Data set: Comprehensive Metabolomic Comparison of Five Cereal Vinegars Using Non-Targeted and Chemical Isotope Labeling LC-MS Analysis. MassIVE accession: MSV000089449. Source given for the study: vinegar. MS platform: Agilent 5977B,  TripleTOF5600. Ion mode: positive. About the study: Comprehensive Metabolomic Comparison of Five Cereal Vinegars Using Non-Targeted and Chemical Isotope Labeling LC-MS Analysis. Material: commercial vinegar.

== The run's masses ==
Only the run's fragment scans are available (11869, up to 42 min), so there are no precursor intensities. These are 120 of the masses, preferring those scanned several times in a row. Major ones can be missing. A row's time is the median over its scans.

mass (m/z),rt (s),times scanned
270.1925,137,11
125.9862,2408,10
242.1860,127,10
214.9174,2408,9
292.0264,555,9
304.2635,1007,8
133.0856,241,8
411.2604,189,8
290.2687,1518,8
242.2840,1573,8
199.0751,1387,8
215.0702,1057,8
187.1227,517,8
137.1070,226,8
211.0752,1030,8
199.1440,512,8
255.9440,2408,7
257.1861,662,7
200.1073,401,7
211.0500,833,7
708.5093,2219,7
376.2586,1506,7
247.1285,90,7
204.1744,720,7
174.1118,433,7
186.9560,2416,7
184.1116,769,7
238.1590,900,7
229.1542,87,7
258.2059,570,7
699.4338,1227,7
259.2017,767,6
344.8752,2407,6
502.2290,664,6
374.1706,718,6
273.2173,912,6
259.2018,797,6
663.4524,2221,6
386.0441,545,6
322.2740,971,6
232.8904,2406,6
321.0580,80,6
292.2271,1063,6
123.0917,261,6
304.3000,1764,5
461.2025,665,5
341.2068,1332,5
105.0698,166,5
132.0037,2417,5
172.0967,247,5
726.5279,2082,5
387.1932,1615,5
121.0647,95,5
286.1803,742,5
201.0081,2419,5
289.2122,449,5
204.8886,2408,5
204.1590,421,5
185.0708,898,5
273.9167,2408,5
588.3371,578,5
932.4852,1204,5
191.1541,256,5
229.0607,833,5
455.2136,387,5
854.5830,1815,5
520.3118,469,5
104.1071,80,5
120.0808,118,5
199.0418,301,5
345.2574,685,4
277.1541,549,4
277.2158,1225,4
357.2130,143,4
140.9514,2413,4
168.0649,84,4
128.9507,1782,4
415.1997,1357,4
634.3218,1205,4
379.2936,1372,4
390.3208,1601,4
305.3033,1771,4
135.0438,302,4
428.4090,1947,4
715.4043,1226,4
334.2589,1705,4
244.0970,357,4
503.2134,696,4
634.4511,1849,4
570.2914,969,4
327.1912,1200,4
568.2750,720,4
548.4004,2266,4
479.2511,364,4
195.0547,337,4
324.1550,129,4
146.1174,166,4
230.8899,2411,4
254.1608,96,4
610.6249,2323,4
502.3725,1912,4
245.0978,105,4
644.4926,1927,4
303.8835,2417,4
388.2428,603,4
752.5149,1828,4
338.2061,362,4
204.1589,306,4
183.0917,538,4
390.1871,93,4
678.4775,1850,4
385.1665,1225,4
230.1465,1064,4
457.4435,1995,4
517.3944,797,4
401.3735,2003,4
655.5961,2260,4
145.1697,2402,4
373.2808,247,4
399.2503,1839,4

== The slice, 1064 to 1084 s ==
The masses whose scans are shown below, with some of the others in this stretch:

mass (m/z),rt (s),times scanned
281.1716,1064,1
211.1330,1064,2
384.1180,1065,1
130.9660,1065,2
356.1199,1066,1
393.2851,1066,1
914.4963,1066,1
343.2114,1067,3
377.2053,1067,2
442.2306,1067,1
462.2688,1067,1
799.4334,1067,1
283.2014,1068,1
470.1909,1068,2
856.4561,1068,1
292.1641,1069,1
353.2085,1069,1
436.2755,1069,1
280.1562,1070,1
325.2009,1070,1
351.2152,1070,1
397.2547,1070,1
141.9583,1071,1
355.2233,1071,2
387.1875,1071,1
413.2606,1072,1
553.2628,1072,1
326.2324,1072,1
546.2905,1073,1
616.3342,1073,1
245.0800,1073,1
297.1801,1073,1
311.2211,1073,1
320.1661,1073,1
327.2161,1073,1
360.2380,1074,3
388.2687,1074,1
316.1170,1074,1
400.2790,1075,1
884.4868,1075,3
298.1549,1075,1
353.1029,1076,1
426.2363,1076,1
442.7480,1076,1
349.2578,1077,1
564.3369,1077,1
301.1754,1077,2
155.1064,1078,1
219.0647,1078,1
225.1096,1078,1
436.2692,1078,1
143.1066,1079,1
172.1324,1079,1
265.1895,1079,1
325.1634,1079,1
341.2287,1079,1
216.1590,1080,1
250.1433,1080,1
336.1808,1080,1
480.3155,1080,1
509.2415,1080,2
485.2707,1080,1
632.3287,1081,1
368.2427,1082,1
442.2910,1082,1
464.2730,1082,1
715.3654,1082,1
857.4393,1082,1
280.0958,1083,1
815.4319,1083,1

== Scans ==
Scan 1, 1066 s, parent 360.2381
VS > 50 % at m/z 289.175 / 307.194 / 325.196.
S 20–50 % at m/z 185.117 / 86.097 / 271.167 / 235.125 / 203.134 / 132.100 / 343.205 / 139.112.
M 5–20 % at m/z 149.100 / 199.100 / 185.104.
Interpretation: Fragments with one fitting formula: 86.097 C5H12N+. Formula: undetermined. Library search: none.

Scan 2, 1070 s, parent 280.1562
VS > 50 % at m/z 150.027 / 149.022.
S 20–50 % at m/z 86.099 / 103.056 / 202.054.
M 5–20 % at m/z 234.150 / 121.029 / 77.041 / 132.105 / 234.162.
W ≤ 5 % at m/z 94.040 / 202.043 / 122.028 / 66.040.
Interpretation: Ion formula probably C15H22NO4+. Some main peaks are unassigned, so the spectrum may be mixed.

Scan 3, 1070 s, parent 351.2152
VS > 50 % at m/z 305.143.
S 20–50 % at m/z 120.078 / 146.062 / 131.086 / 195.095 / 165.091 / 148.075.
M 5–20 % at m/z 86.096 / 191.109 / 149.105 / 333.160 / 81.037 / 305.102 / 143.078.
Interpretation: Fragments with one fitting formula: 131.086 C10H11+, 86.096 C5H12N+. Formula: undetermined. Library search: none.

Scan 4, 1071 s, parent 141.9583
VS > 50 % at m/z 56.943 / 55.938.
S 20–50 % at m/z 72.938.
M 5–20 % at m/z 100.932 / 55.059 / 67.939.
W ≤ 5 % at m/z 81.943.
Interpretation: Reads as inorganic or metal-containing ion. (p = 0.80)

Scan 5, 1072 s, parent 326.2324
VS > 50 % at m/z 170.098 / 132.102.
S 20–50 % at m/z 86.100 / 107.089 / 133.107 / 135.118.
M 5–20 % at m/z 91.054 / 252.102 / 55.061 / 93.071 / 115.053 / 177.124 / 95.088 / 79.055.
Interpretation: The ion is C18H32NO4+.

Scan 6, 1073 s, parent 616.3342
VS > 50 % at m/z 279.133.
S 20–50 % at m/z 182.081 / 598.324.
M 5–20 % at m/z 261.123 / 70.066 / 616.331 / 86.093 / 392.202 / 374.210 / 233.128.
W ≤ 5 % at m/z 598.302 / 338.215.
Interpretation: Neutral losses: H2O to 598.324. Fragments with one fitting formula: 70.066 C4H8N+. Formula: undetermined. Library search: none.

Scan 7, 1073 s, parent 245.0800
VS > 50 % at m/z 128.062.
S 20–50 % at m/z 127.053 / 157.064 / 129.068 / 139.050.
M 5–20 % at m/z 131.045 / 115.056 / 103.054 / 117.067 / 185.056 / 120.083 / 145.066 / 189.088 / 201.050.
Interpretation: Fragments with one fitting formula: 103.054 C8H7+. Formula: undetermined. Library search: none.

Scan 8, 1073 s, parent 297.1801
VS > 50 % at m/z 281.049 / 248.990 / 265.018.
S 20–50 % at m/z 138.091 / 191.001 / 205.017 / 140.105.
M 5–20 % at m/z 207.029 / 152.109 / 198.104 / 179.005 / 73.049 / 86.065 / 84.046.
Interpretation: Fragments with one fitting formula: 84.046 C4H6NO+. Formula: undetermined. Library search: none.

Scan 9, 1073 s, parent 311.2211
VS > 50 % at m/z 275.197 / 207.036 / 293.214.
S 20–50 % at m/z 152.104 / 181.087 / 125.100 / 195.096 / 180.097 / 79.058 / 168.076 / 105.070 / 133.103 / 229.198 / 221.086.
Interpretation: Ion C18H31O4+, likely [M+H]+ of C18H30O4; structure open.

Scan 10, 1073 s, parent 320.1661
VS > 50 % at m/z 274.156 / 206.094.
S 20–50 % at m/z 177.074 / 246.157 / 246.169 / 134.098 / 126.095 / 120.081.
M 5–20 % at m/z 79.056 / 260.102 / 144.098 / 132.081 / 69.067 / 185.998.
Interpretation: Ion formula probably C17H23N2O4+. What was isolated is the M+1 isotope of that ion.

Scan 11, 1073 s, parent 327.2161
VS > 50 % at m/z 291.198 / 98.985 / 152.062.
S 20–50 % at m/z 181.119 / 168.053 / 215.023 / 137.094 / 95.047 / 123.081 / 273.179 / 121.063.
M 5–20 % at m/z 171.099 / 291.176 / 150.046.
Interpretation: Ion formula probably C18H31O5+.

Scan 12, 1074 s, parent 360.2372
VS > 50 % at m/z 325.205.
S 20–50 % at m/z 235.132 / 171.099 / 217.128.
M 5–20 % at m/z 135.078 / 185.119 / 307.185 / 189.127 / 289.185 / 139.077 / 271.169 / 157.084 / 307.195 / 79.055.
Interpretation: Fragments with one fitting formula: 79.055 C6H7+. Formula: undetermined. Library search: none.

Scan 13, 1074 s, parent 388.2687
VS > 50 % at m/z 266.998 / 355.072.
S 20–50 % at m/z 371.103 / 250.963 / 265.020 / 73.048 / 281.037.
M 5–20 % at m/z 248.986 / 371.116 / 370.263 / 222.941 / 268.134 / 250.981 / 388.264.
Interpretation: Reads as siloxane background ion. (p = 0.95)

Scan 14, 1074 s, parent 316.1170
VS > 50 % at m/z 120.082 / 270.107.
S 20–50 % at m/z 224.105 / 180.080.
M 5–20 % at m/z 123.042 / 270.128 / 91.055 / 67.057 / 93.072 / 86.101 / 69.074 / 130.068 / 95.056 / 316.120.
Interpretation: Fragments with one fitting formula: 120.082 C8H10N+, 91.055 C7H7+. Formula: undetermined. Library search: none.

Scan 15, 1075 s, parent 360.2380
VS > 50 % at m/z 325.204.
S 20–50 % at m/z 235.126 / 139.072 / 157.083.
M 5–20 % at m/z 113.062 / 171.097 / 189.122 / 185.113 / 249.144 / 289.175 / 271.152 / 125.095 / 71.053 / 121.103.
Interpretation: Ion formula probably C18H34NO6+. This spectrum alone may not be enough to confirm it. Some main peaks are unassigned, so the spectrum may be mixed.

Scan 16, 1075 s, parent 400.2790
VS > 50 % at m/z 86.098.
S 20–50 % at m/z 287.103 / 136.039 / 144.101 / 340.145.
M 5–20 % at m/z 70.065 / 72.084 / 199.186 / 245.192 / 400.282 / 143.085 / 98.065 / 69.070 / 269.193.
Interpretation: Fragments with one fitting formula: 86.098 C5H12N+, 70.065 C4H8N+, 69.070 C5H9+. Formula: undetermined. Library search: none.

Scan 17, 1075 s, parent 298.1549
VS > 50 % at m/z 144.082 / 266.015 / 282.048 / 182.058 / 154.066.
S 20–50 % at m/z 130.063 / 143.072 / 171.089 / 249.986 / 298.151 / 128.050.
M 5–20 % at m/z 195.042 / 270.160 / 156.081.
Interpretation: Ion C17H20N3O2+, likely [M+H]+ of C17H19N3O2; structure open.

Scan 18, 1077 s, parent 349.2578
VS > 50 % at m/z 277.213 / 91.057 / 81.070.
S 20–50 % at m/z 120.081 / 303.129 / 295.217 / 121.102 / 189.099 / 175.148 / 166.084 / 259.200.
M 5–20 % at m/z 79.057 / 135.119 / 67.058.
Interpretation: Fragments with one fitting formula: 121.102 C9H13+, 120.081 C8H10N+, 81.070 C6H9+. Formula: undetermined. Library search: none.

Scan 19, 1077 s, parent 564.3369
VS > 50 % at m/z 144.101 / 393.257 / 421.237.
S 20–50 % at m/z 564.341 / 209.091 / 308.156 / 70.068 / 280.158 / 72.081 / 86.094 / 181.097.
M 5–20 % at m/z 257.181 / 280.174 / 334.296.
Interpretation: Ion C28H46N5O7+, likely [M+H]+ of C28H45N5O7; structure open. (p = 0.91).
Fragment ions:
- 564.341: C28H46N5O7+ precursor
- 393.257: C18H37N2O7+
- 308.156: C10H22N5O6+
- 181.097: C9H13N2O2+
- 72.081: C4H10N+

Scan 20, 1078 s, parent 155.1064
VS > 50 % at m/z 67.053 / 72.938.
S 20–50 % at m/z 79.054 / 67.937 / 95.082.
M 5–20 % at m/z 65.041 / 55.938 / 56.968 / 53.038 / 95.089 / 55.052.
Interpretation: The ion is C9H15O2+. Some main peaks are unassigned, so the spectrum may be mixed.

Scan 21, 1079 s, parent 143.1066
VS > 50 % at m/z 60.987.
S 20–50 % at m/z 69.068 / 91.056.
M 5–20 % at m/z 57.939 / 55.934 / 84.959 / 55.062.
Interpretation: Ion C8H15O2+, likely [M+H]+ of C8H14O2; structure open. Some main peaks are unassigned, so the spectrum may be mixed.

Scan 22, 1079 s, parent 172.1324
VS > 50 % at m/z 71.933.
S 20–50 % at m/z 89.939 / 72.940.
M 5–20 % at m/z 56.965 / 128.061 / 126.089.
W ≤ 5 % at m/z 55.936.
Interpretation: Ion formula probably C9H18NO2+. This ion alone may not settle the call. Some main peaks are unassigned, so the spectrum may be mixed.

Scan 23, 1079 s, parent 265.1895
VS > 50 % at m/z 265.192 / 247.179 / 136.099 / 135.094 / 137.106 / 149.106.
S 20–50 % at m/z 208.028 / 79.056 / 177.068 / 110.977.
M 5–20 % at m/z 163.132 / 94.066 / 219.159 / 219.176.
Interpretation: Ion formula probably C15H25N2O2+. (p = 0.68).
Fragment ions:
- 265.192: C15H25N2O2+ precursor
- 247.179: C15H23N2O+ loss of H2O
- 149.106: C9H13N2+
- 137.106: C8H13N2+
- 94.066: C6H8N+

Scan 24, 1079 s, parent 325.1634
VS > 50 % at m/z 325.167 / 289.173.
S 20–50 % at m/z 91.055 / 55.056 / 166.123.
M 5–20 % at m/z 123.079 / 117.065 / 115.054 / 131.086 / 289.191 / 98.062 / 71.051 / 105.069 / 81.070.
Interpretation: Fragments with one fitting formula: 131.086 C10H11+, 117.065 C4H9N2O2+, 115.054 C9H7+, 91.055 C7H7+, 81.070 C6H9+. Formula: undetermined. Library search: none.

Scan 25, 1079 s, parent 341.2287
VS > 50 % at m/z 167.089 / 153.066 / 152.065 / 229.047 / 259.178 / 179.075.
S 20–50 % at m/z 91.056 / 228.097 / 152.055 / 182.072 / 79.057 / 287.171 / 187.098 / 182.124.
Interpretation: Formula: undetermined. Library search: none.

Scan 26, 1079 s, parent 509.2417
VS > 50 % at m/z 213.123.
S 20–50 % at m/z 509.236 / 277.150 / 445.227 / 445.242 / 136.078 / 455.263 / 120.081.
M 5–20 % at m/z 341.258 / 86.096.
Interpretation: Neutral losses: CH2O2 + H2O to 445.227. Fragments with one fitting formula: 120.081 C8H10N+, 86.096 C5H12N+. Formula: undetermined. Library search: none.

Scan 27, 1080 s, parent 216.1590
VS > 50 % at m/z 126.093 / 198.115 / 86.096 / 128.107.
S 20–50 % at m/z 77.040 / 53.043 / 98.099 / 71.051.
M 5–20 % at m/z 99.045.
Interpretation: The ion is C11H22NO3+.

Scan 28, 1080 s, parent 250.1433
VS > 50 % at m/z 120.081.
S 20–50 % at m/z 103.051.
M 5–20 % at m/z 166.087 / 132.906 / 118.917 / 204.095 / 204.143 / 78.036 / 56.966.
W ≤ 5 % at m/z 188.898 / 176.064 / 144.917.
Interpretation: Fragments with one fitting formula: 120.081 C8H10N+. Tentative formulas, best first: C14H20NO3+, score 0.39. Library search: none.

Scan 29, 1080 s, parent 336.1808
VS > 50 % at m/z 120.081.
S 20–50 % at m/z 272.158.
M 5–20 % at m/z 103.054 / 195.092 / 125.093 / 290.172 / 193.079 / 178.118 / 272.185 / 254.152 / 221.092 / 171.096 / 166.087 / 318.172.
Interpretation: Fragments with one fitting formula: 120.081 C8H10N+, 103.054 C8H7+. Formula: undetermined. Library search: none.

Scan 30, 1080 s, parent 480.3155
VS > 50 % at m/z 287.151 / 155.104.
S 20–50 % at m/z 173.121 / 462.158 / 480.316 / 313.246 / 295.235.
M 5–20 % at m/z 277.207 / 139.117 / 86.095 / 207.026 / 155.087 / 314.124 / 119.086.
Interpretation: Fragments with one fitting formula: 119.086 C9H11+. Formula: undetermined. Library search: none.

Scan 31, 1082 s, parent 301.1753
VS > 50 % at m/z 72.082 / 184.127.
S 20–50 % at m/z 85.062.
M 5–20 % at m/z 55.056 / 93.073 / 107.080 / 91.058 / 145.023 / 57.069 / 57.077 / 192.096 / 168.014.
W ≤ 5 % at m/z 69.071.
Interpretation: Fragments with one fitting formula: 72.082 C4H10N+, 57.069 C4H9+. Formula: undetermined. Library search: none.

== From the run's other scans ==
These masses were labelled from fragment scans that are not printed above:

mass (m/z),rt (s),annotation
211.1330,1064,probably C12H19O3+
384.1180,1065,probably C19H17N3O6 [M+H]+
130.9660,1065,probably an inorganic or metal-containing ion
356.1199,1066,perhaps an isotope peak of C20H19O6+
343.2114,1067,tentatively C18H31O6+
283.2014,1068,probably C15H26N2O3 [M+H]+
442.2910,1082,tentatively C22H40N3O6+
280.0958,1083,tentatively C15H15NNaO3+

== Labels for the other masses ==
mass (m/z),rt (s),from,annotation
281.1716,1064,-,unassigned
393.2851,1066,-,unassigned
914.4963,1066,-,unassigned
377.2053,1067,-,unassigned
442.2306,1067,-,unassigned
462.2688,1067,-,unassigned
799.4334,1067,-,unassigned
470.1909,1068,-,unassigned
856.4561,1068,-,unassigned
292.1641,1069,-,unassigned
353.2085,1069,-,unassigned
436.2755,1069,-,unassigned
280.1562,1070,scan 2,tentatively C15H22NO4+ (the spectrum may be mixed)
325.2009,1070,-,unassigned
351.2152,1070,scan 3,unassigned
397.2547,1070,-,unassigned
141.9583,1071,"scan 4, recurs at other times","probably an inorganic or metal-containing ion (perhaps background, or a peak's tail)"
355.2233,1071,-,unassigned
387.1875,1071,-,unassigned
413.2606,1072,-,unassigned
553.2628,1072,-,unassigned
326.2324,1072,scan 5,probably C18H32NO4+
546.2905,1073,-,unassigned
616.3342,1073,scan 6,unassigned
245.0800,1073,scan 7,unassigned
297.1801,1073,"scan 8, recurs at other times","unassigned (perhaps background, or a peak's tail)"
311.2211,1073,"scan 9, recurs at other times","probably C18H30O4 [M+H]+ (perhaps background, or a peak's tail)"
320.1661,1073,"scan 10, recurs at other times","perhaps an isotope peak of C17H23N2O4+ (perhaps background, or a peak's tail)"
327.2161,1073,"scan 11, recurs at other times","tentatively C18H31O5+ (perhaps background, or a peak's tail)"
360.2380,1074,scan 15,tentatively C18H34NO6+ (the spectrum may be mixed)
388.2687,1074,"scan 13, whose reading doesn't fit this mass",unassigned
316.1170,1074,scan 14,unassigned
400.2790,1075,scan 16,unassigned
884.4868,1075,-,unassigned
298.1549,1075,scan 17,probably C17H19N3O2 [M+H]+
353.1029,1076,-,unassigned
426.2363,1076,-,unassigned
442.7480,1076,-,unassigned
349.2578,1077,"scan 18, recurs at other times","unassigned (perhaps background, or a peak's tail)"
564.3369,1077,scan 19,probably C28H45N5O7 [M+H]+
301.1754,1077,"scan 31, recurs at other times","unassigned (perhaps background, or a peak's tail)"
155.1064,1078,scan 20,probably C9H15O2+ (the spectrum may be mixed)
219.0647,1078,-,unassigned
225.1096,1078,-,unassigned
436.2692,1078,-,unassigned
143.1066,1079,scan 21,probably C8H14O2 [M+H]+ (the spectrum may be mixed)
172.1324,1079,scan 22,tentatively C9H18NO2+ (the spectrum may be mixed)
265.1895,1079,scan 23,tentatively C15H25N2O2+
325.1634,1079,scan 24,unassigned
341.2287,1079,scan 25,unassigned
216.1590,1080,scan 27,probably C11H22NO3+
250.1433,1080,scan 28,unassigned
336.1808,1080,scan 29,unassigned
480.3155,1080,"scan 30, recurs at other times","unassigned (perhaps background, or a peak's tail)"
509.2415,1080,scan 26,unassigned
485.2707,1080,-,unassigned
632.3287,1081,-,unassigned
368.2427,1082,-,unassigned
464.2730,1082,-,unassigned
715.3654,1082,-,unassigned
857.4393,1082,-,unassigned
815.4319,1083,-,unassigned